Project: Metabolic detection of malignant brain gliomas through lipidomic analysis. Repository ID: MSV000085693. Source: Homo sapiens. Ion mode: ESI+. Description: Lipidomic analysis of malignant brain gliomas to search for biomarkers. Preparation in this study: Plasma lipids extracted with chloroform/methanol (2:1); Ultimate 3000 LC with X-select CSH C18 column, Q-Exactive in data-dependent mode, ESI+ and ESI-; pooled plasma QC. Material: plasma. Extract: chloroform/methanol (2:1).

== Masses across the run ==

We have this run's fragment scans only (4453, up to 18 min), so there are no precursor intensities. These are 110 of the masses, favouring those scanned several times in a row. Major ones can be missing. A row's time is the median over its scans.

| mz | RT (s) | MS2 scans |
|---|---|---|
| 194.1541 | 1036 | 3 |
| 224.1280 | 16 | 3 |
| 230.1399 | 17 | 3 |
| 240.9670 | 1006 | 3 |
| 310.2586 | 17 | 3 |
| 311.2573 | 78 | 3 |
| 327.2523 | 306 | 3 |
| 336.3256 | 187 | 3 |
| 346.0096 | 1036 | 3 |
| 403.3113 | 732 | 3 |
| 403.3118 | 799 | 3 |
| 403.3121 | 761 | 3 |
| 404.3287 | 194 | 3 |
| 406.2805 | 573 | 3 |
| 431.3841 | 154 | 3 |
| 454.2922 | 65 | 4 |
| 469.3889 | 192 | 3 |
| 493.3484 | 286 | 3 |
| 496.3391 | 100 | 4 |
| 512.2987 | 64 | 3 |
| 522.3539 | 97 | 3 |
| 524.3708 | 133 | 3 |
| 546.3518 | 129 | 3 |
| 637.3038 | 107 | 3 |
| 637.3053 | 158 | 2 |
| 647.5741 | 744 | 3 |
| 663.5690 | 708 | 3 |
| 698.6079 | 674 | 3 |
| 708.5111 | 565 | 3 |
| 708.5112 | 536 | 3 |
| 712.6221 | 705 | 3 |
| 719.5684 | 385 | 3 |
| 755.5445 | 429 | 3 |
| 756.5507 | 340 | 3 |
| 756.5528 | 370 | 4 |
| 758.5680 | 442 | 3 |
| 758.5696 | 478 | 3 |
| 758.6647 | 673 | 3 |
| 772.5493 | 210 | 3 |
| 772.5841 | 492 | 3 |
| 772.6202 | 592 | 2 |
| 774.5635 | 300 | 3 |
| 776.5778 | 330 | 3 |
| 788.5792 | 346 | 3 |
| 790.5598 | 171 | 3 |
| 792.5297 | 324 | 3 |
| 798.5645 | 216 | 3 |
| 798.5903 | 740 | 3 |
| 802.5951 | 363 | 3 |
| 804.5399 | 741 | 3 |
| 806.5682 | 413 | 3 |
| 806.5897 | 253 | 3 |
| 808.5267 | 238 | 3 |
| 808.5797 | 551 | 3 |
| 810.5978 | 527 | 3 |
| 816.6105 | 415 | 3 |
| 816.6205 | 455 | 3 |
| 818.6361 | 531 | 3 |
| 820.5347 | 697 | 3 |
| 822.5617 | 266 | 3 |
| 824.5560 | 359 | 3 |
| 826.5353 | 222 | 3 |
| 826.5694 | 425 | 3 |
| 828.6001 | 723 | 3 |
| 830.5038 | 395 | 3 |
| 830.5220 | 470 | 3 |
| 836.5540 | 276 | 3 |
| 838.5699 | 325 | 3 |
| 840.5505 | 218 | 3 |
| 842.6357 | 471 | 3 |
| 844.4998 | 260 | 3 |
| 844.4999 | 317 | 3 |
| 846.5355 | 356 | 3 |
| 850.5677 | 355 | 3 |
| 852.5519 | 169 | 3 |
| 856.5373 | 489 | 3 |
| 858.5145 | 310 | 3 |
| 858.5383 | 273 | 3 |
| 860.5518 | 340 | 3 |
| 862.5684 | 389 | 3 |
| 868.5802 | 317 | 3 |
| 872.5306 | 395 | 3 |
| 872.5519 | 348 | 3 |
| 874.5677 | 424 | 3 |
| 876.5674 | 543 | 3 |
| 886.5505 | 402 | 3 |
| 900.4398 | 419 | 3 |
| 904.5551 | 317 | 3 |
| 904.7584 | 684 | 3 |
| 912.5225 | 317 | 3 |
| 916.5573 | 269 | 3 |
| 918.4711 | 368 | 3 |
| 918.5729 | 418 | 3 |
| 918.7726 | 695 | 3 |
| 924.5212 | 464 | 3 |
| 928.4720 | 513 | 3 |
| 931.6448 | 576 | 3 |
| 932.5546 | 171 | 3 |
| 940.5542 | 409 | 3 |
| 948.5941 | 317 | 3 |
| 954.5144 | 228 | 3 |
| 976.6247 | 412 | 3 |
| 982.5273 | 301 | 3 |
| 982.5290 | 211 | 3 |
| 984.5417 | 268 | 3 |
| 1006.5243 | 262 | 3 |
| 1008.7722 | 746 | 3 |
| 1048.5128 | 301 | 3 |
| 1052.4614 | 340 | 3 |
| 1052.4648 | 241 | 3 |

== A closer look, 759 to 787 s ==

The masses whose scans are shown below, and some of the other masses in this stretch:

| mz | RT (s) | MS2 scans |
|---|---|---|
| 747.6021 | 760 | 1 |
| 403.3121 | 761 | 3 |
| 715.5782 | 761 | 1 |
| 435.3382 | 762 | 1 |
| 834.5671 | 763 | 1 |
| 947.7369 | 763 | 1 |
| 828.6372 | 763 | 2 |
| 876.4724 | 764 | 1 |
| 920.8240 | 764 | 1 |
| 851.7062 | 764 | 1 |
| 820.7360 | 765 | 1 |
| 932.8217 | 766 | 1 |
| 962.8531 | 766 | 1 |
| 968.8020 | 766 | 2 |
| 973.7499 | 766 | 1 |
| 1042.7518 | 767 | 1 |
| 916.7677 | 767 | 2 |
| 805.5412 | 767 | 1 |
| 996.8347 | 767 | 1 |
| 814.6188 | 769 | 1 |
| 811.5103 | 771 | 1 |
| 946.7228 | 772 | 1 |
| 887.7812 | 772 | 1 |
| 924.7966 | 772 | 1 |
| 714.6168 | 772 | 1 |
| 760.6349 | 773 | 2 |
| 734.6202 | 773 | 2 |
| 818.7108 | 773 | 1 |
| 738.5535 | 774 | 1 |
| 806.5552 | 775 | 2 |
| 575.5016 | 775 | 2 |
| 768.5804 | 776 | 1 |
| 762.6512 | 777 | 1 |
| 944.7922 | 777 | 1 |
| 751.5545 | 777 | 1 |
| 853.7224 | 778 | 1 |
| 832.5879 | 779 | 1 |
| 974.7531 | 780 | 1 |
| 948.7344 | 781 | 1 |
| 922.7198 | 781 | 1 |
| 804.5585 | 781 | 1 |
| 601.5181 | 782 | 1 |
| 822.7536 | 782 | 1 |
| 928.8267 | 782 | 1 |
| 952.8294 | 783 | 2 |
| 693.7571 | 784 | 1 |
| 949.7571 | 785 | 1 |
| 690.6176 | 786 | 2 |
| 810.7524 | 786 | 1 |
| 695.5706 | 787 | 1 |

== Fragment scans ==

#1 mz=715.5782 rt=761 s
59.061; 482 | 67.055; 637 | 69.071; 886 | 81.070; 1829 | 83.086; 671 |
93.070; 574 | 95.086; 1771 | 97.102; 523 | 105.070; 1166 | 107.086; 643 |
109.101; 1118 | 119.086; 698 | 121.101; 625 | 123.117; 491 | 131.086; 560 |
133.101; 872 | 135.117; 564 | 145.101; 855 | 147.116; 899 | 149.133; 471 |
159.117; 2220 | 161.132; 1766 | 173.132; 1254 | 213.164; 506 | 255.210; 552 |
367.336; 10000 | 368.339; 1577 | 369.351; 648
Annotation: By mass alone: 161.132 C12H17+, 159.117 C12H15+, 145.101 C11H13+, 135.117 C10H15+, 133.101 C10H13+, 131.086 C10H11+, 121.101 C9H13+, 119.086 C9H11+, 109.101 C8H13+, 107.086 C8H11+, 105.070 C8H9+, 97.102 C7H13+, 95.086 C7H11+, 93.070 C7H9+, 83.086 C6H11+, 81.070 C6H9+, 69.071 C5H9+, 67.055 C5H7+.

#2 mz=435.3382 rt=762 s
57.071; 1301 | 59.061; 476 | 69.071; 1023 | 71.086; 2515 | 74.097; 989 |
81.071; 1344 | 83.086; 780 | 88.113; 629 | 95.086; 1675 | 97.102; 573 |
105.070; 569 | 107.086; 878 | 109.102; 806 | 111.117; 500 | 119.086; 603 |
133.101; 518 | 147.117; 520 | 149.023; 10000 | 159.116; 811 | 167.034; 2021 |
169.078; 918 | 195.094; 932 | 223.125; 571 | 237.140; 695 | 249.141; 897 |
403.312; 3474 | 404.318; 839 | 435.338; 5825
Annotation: Mass differences fit CH4O to 403.312. By mass alone: 133.101 C10H13+, 119.086 C9H11+, 109.102 C8H13+, 107.086 C8H11+, 105.070 C8H9+, 97.102 C7H13+, 95.086 C7H11+, 88.113 C5H14N+, 83.086 C6H11+, 81.071 C6H9+, 74.097 C4H12N+, 71.086 C5H11+, 69.071 C5H9+, 57.071 C4H9+.

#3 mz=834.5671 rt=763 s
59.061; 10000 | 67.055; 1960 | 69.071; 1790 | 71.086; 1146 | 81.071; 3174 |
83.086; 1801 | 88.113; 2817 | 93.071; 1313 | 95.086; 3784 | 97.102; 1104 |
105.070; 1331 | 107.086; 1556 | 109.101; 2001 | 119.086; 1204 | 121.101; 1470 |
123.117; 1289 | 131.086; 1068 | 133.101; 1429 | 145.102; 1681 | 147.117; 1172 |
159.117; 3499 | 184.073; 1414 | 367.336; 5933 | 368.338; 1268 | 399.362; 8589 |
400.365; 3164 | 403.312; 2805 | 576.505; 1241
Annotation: By mass alone: 159.117 C12H15+, 147.117 C11H15+, 145.102 C11H13+, 133.101 C10H13+, 131.086 C10H11+, 123.117 C9H15+, 121.101 C9H13+, 119.086 C9H11+, 109.101 C8H13+, 107.086 C8H11+, 105.070 C8H9+, 97.102 C7H13+, 95.086 C7H11+, 93.071 C7H9+, 88.113 C5H14N+, 83.086 C6H11+, 81.071 C6H9+, 71.086 C5H11+, 69.071 C5H9+, 67.055 C5H7+, 59.061 C2H7N2+.

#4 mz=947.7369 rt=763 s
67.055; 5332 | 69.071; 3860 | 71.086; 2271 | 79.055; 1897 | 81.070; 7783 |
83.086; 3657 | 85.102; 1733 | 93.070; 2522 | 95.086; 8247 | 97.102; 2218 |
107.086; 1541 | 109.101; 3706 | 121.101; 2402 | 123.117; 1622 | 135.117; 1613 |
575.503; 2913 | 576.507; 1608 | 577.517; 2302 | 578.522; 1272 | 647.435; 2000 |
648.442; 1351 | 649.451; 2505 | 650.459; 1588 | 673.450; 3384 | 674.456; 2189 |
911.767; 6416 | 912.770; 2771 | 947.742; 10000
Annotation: Mass differences fit HCl to 911.767. By mass alone: 135.117 C10H15+, 123.117 C9H15+, 121.101 C9H13+, 109.101 C8H13+, 107.086 C8H11+, 97.102 C7H13+, 95.086 C7H11+, 93.070 C7H9+, 85.102 C6H13+, 83.086 C6H11+, 81.070 C6H9+, 79.055 C6H7+, 71.086 C5H11+, 69.071 C5H9+, 67.055 C5H7+.

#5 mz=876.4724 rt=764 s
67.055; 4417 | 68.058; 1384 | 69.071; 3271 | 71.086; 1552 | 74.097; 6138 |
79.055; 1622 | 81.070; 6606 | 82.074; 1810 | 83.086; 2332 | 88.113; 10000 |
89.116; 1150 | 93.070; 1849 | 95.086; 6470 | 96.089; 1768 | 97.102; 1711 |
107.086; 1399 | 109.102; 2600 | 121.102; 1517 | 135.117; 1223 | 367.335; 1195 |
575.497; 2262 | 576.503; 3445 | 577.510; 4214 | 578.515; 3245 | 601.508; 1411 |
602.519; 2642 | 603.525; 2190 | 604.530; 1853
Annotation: By mass alone: 135.117 C10H15+, 121.102 C9H13+, 109.102 C8H13+, 107.086 C8H11+, 97.102 C7H13+, 95.086 C7H11+, 93.070 C7H9+, 88.113 C5H14N+, 83.086 C6H11+, 81.070 C6H9+, 79.055 C6H7+, 74.097 C4H12N+, 71.086 C5H11+, 69.071 C5H9+, 67.055 C5H7+.

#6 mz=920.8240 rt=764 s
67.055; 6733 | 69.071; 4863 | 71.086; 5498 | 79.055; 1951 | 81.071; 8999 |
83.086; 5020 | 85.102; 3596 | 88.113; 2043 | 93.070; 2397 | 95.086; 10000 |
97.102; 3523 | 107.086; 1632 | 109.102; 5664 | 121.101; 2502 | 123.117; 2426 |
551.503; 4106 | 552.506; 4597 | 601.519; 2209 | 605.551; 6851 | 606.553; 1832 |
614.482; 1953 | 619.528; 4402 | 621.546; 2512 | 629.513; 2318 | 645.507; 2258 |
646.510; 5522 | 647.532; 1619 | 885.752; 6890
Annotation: By mass alone: 123.117 C9H15+, 121.101 C9H13+, 109.102 C8H13+, 107.086 C8H11+, 97.102 C7H13+, 95.086 C7H11+, 93.070 C7H9+, 88.113 C5H14N+, 85.102 C6H13+, 83.086 C6H11+, 81.071 C6H9+, 79.055 C6H7+, 71.086 C5H11+, 69.071 C5H9+, 67.055 C5H7+.

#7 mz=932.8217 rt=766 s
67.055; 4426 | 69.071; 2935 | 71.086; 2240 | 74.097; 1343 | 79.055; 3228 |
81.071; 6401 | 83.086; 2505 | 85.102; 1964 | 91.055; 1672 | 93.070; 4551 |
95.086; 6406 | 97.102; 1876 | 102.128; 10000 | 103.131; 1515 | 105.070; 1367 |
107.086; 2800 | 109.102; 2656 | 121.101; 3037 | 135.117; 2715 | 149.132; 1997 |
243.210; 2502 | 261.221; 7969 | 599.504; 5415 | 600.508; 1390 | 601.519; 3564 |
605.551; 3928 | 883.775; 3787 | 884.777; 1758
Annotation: Tentative composition C58H110NO7+.
Peak assignments: m/z 883.775 C57H103O6+; m/z 605.551 C39H73O4+; m/z 601.519 C39H69O4+; m/z 261.221 C18H29O+; m/z 243.210 C18H27+; m/z 149.132 C11H17+; m/z 135.117 C10H15+; m/z 121.101 C9H13+; m/z 109.102 C8H13+; m/z 107.086 C8H11+; m/z 105.070 C8H9+; m/z 97.102 C7H13+; m/z 95.086 C7H11+; m/z 93.070 C7H9+; m/z 91.055 C7H7+; m/z 85.102 C6H13+; m/z 83.086 C6H11+; m/z 81.071 C6H9+; m/z 79.055 C6H7+; m/z 71.086 C5H11+; m/z 69.071 C5H9+; m/z 67.055 C5H7+

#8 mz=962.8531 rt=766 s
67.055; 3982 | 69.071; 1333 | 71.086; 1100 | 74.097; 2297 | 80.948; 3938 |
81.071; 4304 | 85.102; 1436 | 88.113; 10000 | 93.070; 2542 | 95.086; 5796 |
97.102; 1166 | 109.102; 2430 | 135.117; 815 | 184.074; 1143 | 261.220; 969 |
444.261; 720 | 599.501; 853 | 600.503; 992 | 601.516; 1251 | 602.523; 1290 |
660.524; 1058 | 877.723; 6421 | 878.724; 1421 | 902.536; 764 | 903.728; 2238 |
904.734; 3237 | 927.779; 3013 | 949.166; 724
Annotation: By mass alone: 135.117 C10H15+, 109.102 C8H13+, 97.102 C7H13+, 95.086 C7H11+, 93.070 C7H9+, 88.113 C5H14N+, 85.102 C6H13+, 81.071 C6H9+, 74.097 C4H12N+, 71.086 C5H11+, 69.071 C5H9+, 67.055 C5H7+.

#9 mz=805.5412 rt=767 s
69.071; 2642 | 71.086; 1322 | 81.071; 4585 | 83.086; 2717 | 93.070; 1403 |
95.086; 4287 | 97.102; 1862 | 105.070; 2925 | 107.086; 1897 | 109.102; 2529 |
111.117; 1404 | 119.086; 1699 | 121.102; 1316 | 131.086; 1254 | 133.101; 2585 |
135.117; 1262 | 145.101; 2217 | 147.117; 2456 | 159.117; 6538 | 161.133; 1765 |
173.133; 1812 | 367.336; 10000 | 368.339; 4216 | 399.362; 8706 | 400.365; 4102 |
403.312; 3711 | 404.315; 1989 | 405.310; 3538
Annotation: By mass alone: 173.133 C13H17+, 161.133 C12H17+, 159.117 C12H15+, 147.117 C11H15+, 145.101 C11H13+, 135.117 C10H15+, 133.101 C10H13+, 131.086 C10H11+, 121.102 C9H13+, 119.086 C9H11+, 111.117 C8H15+, 109.102 C8H13+, 107.086 C8H11+, 105.070 C8H9+, 97.102 C7H13+, 95.086 C7H11+, 93.070 C7H9+, 83.086 C6H11+, 81.071 C6H9+, 71.086 C5H11+, 69.071 C5H9+.

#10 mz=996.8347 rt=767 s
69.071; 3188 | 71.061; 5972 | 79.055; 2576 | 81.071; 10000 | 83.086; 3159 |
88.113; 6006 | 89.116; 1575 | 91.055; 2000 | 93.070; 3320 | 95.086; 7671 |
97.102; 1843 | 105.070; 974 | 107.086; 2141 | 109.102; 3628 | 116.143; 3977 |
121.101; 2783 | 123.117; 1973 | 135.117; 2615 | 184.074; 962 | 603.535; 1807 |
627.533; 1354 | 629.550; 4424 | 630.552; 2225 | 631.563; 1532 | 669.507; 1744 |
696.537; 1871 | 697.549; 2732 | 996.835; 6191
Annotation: By mass alone: 135.117 C10H15+, 123.117 C9H15+, 121.101 C9H13+, 116.143 C7H18N+, 109.102 C8H13+, 107.086 C8H11+, 105.070 C8H9+, 97.102 C7H13+, 95.086 C7H11+, 93.070 C7H9+, 91.055 C7H7+, 88.113 C5H14N+, 83.086 C6H11+, 81.071 C6H9+, 79.055 C6H7+, 71.061 C3H7N2+, 69.071 C5H9+.

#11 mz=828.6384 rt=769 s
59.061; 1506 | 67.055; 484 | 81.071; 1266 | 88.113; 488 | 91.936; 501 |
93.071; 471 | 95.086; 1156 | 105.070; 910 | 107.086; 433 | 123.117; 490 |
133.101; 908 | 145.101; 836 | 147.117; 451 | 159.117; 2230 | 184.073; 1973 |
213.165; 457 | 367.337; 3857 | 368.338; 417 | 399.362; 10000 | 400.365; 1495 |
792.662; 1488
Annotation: Mass differences fit HCl to 792.662. By mass alone: 159.117 C12H15+, 133.101 C10H13+, 105.070 C8H9+, 95.086 C7H11+, 81.071 C6H9+, 59.061 C2H7N2+.

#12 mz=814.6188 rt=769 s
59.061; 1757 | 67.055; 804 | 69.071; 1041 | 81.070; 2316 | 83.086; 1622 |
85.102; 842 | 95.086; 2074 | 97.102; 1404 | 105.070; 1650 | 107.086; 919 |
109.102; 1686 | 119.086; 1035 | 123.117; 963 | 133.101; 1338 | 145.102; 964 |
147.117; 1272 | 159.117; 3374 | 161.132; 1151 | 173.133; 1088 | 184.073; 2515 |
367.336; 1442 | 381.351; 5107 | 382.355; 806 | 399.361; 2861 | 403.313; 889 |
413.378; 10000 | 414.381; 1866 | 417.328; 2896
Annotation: By mass alone: 173.133 C13H17+, 161.132 C12H17+, 159.117 C12H15+, 147.117 C11H15+, 145.102 C11H13+, 123.117 C9H15+, 119.086 C9H11+, 109.102 C8H13+, 107.086 C8H11+, 105.070 C8H9+, 97.102 C7H13+, 95.086 C7H11+, 85.102 C6H13+, 83.086 C6H11+, 81.070 C6H9+, 69.071 C5H9+, 67.055 C5H7+, 59.061 C2H7N2+.

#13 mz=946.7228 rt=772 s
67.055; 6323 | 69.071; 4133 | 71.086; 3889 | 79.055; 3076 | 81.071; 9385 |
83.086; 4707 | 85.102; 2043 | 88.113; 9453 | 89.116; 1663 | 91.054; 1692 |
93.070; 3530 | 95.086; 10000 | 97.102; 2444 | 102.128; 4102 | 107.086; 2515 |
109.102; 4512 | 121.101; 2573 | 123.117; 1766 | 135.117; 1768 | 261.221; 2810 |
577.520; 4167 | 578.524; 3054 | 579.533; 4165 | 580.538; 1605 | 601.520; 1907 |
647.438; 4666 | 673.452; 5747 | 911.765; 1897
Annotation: Tentative composition C52H100NO13+. The call may need more than this one scan.
Peak assignments: m/z 673.452 C36H65O11+; m/z 647.438 C34H63O11+; m/z 579.533 C37H71O4+; m/z 577.520 C37H69O4+; m/z 261.221 C18H29O+; m/z 135.117 C10H15+; m/z 123.117 C9H15+; m/z 121.101 C9H13+; m/z 109.102 C8H13+; m/z 107.086 C8H11+; m/z 102.128 C6H16N+; m/z 97.102 C7H13+; m/z 95.086 C7H11+; m/z 93.070 C7H9+; m/z 91.054 C7H7+; m/z 88.113 C5H14N+; m/z 85.102 C6H13+; m/z 83.086 C6H11+; m/z 81.071 C6H9+; m/z 79.055 C6H7+; m/z 71.086 C5H11+; m/z 69.071 C5H9+; m/z 67.055 C5H7+

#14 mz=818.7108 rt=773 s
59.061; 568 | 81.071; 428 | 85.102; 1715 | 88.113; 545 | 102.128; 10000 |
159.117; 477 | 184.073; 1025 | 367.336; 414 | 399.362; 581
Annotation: By mass alone: 102.128 C6H16N+, 88.113 C5H14N+, 85.102 C6H13+, 59.061 C2H7N2+.

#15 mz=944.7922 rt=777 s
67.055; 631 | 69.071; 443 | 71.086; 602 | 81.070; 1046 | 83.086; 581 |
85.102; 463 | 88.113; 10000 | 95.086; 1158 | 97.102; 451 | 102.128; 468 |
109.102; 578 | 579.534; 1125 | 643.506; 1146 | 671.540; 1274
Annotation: Tentative composition C56H107NNaO8+. This ion alone may not settle the call.
Peak assignments: m/z 109.102 C8H13+; m/z 102.128 C6H16N+; m/z 97.102 C7H13+; m/z 95.086 C7H11+; m/z 88.113 C5H14N+; m/z 85.102 C6H13+; m/z 83.086 C6H11+; m/z 81.070 C6H9+; m/z 71.086 C5H11+; m/z 69.071 C5H9+; m/z 67.055 C5H7+

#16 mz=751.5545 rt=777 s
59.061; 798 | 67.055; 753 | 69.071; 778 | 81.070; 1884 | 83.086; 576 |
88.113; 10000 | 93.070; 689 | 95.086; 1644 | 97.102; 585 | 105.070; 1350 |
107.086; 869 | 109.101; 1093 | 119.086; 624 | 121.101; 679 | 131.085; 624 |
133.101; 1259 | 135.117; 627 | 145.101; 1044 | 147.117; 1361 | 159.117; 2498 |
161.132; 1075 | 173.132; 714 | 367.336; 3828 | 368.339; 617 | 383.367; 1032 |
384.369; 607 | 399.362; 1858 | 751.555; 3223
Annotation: By mass alone: 161.132 C12H17+, 159.117 C12H15+, 147.117 C11H15+, 145.101 C11H13+, 135.117 C10H15+, 133.101 C10H13+, 131.085 C10H11+, 121.101 C9H13+, 119.086 C9H11+, 109.101 C8H13+, 107.086 C8H11+, 105.070 C8H9+, 97.102 C7H13+, 95.086 C7H11+, 93.070 C7H9+, 88.113 C5H14N+, 83.086 C6H11+, 81.070 C6H9+, 69.071 C5H9+, 67.055 C5H7+, 59.061 C2H7N2+.

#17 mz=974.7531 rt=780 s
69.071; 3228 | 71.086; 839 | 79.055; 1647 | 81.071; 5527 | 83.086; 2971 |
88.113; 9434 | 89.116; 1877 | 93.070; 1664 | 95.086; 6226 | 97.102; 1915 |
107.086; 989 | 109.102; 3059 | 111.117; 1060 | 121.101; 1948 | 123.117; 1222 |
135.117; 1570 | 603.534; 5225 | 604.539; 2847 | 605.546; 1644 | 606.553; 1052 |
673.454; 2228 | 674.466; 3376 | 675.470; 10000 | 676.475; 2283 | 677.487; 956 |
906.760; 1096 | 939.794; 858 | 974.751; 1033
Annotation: By mass alone: 135.117 C10H15+, 123.117 C9H15+, 121.101 C9H13+, 111.117 C8H15+, 109.102 C8H13+, 107.086 C8H11+, 97.102 C7H13+, 95.086 C7H11+, 93.070 C7H9+, 88.113 C5H14N+, 83.086 C6H11+, 81.071 C6H9+, 79.055 C6H7+, 71.086 C5H11+, 69.071 C5H9+.

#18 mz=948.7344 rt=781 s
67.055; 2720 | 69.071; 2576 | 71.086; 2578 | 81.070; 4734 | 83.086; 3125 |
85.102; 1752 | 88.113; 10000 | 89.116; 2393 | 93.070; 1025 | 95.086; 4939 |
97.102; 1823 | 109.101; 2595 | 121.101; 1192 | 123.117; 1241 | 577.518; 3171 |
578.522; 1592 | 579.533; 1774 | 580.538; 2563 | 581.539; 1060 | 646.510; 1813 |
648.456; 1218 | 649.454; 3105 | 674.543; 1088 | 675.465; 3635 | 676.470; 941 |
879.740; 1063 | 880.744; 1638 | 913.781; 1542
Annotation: By mass alone: 123.117 C9H15+, 121.101 C9H13+, 109.101 C8H13+, 97.102 C7H13+, 95.086 C7H11+, 93.070 C7H9+, 88.113 C5H14N+, 85.102 C6H13+, 83.086 C6H11+, 81.070 C6H9+, 71.086 C5H11+, 69.071 C5H9+, 67.055 C5H7+.

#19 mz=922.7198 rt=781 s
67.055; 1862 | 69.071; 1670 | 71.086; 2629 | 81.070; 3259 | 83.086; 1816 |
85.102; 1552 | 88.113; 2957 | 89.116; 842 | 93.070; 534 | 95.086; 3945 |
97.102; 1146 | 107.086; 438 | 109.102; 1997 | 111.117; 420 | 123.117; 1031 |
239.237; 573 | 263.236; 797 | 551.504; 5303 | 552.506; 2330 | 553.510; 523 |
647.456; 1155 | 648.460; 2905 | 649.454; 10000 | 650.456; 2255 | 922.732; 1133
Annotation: Tentative composition C56H101KNO6+. This ion alone may not settle the call.
Peak assignments: m/z 922.732 precursor; m/z 648.460 C36H67KNO6+; m/z 647.456 C36H66KNO6+•; m/z 551.504 C35H67O4+; m/z 263.236 C18H31O+; m/z 239.237 C16H31O+; m/z 123.117 C9H15+; m/z 111.117 C8H15+; m/z 109.102 C8H13+; m/z 107.086 C8H11+; m/z 97.102 C7H13+; m/z 95.086 C7H11+; m/z 93.070 C7H9+; m/z 88.113 C5H14N+; m/z 85.102 C6H13+; m/z 83.086 C6H11+; m/z 81.070 C6H9+; m/z 71.086 C5H11+; m/z 69.071 C5H9+; m/z 67.055 C5H7+

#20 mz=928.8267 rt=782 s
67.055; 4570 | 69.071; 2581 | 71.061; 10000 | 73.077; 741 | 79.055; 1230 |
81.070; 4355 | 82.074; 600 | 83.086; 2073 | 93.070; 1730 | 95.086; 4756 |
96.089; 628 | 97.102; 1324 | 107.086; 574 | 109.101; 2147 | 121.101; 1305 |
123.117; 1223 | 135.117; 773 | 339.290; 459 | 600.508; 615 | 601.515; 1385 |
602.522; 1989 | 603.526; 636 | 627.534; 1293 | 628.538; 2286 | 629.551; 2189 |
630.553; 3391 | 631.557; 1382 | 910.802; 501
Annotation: Tentative composition C59H108NO6+. What was isolated is the M+2 isotope of that ion.

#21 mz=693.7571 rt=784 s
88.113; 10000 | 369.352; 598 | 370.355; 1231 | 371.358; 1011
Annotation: Tentative formulas, best first: C46H97N2O+ 0.13. By mass alone: 88.113 C5H14N+.

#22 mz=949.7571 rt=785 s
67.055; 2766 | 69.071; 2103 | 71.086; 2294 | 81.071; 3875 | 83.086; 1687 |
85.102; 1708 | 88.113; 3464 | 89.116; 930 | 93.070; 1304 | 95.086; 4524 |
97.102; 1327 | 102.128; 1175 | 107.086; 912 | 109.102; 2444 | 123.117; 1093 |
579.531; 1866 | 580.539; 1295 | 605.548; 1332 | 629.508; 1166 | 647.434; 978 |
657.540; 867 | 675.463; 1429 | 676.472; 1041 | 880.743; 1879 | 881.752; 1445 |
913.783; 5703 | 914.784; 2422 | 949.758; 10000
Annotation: Tentative composition C59H106KO6+. This ion alone may not settle the call.
Peak assignments: m/z 949.758 precursor; m/z 657.540 C44H74KO+; m/z 629.508 C42H70KO+; m/z 605.548 C39H73O4+; m/z 579.531 C39H72K+; m/z 123.117 C9H15+; m/z 109.102 C8H13+; m/z 107.086 C8H11+; m/z 97.102 C7H13+; m/z 95.086 C7H11+; m/z 93.070 C7H9+; m/z 85.102 C6H13+; m/z 83.086 C6H11+; m/z 81.071 C6H9+; m/z 71.086 C5H11+; m/z 69.071 C5H9+; m/z 67.055 C5H7+

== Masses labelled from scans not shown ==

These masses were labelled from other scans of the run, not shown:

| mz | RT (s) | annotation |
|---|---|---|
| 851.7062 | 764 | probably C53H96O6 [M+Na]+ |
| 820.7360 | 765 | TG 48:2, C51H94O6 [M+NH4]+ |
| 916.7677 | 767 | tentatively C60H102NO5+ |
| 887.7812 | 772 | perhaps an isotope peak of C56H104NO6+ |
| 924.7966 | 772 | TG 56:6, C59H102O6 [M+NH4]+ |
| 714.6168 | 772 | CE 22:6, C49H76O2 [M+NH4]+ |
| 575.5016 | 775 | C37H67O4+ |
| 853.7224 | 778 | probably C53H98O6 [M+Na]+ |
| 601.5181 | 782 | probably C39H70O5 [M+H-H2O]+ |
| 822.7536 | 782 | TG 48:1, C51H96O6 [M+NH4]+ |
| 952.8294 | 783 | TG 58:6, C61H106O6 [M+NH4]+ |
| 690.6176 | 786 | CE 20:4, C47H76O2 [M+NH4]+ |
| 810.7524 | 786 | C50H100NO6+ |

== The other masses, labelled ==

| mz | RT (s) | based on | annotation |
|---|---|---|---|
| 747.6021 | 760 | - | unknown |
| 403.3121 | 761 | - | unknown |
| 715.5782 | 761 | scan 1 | unknown |
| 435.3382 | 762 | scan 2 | unknown |
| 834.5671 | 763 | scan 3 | unknown |
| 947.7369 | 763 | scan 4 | unknown |
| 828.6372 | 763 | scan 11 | unknown |
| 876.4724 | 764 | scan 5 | unknown |
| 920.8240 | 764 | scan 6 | unknown |
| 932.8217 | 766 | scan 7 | tentatively C58H110NO7+ |
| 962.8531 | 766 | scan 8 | unknown |
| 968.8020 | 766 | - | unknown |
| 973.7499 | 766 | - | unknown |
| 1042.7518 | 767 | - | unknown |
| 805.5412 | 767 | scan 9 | unknown |
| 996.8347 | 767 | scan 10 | unknown |
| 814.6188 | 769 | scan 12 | unknown |
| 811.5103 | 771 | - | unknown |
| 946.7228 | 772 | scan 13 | tentatively C52H100NO13+ |
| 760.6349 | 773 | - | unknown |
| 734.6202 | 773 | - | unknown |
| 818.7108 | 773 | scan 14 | unknown |
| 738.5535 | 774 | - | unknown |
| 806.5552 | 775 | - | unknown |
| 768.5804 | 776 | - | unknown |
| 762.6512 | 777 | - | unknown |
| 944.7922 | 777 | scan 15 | tentatively C56H107NNaO8+ |
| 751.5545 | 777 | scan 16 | unknown |
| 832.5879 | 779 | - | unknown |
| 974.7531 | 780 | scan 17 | unknown |
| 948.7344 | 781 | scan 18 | unknown |
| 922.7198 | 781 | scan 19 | tentatively C56H101KNO6+ |
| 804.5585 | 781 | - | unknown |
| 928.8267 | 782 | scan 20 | perhaps an isotope peak of C59H108NO6+ |
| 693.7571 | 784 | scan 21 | unknown |
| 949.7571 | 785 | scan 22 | tentatively C59H106KO6+ |
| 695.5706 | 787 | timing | probably [M+Na]+ of the molecule that gives 690.6176 (CE 20:4) |

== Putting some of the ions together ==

- At 786 s, 2 masses probably come from one molecule, CE 20:4 (C47H76O2): 690.6176 [M+NH4]+ and 695.5706 [M+Na]+.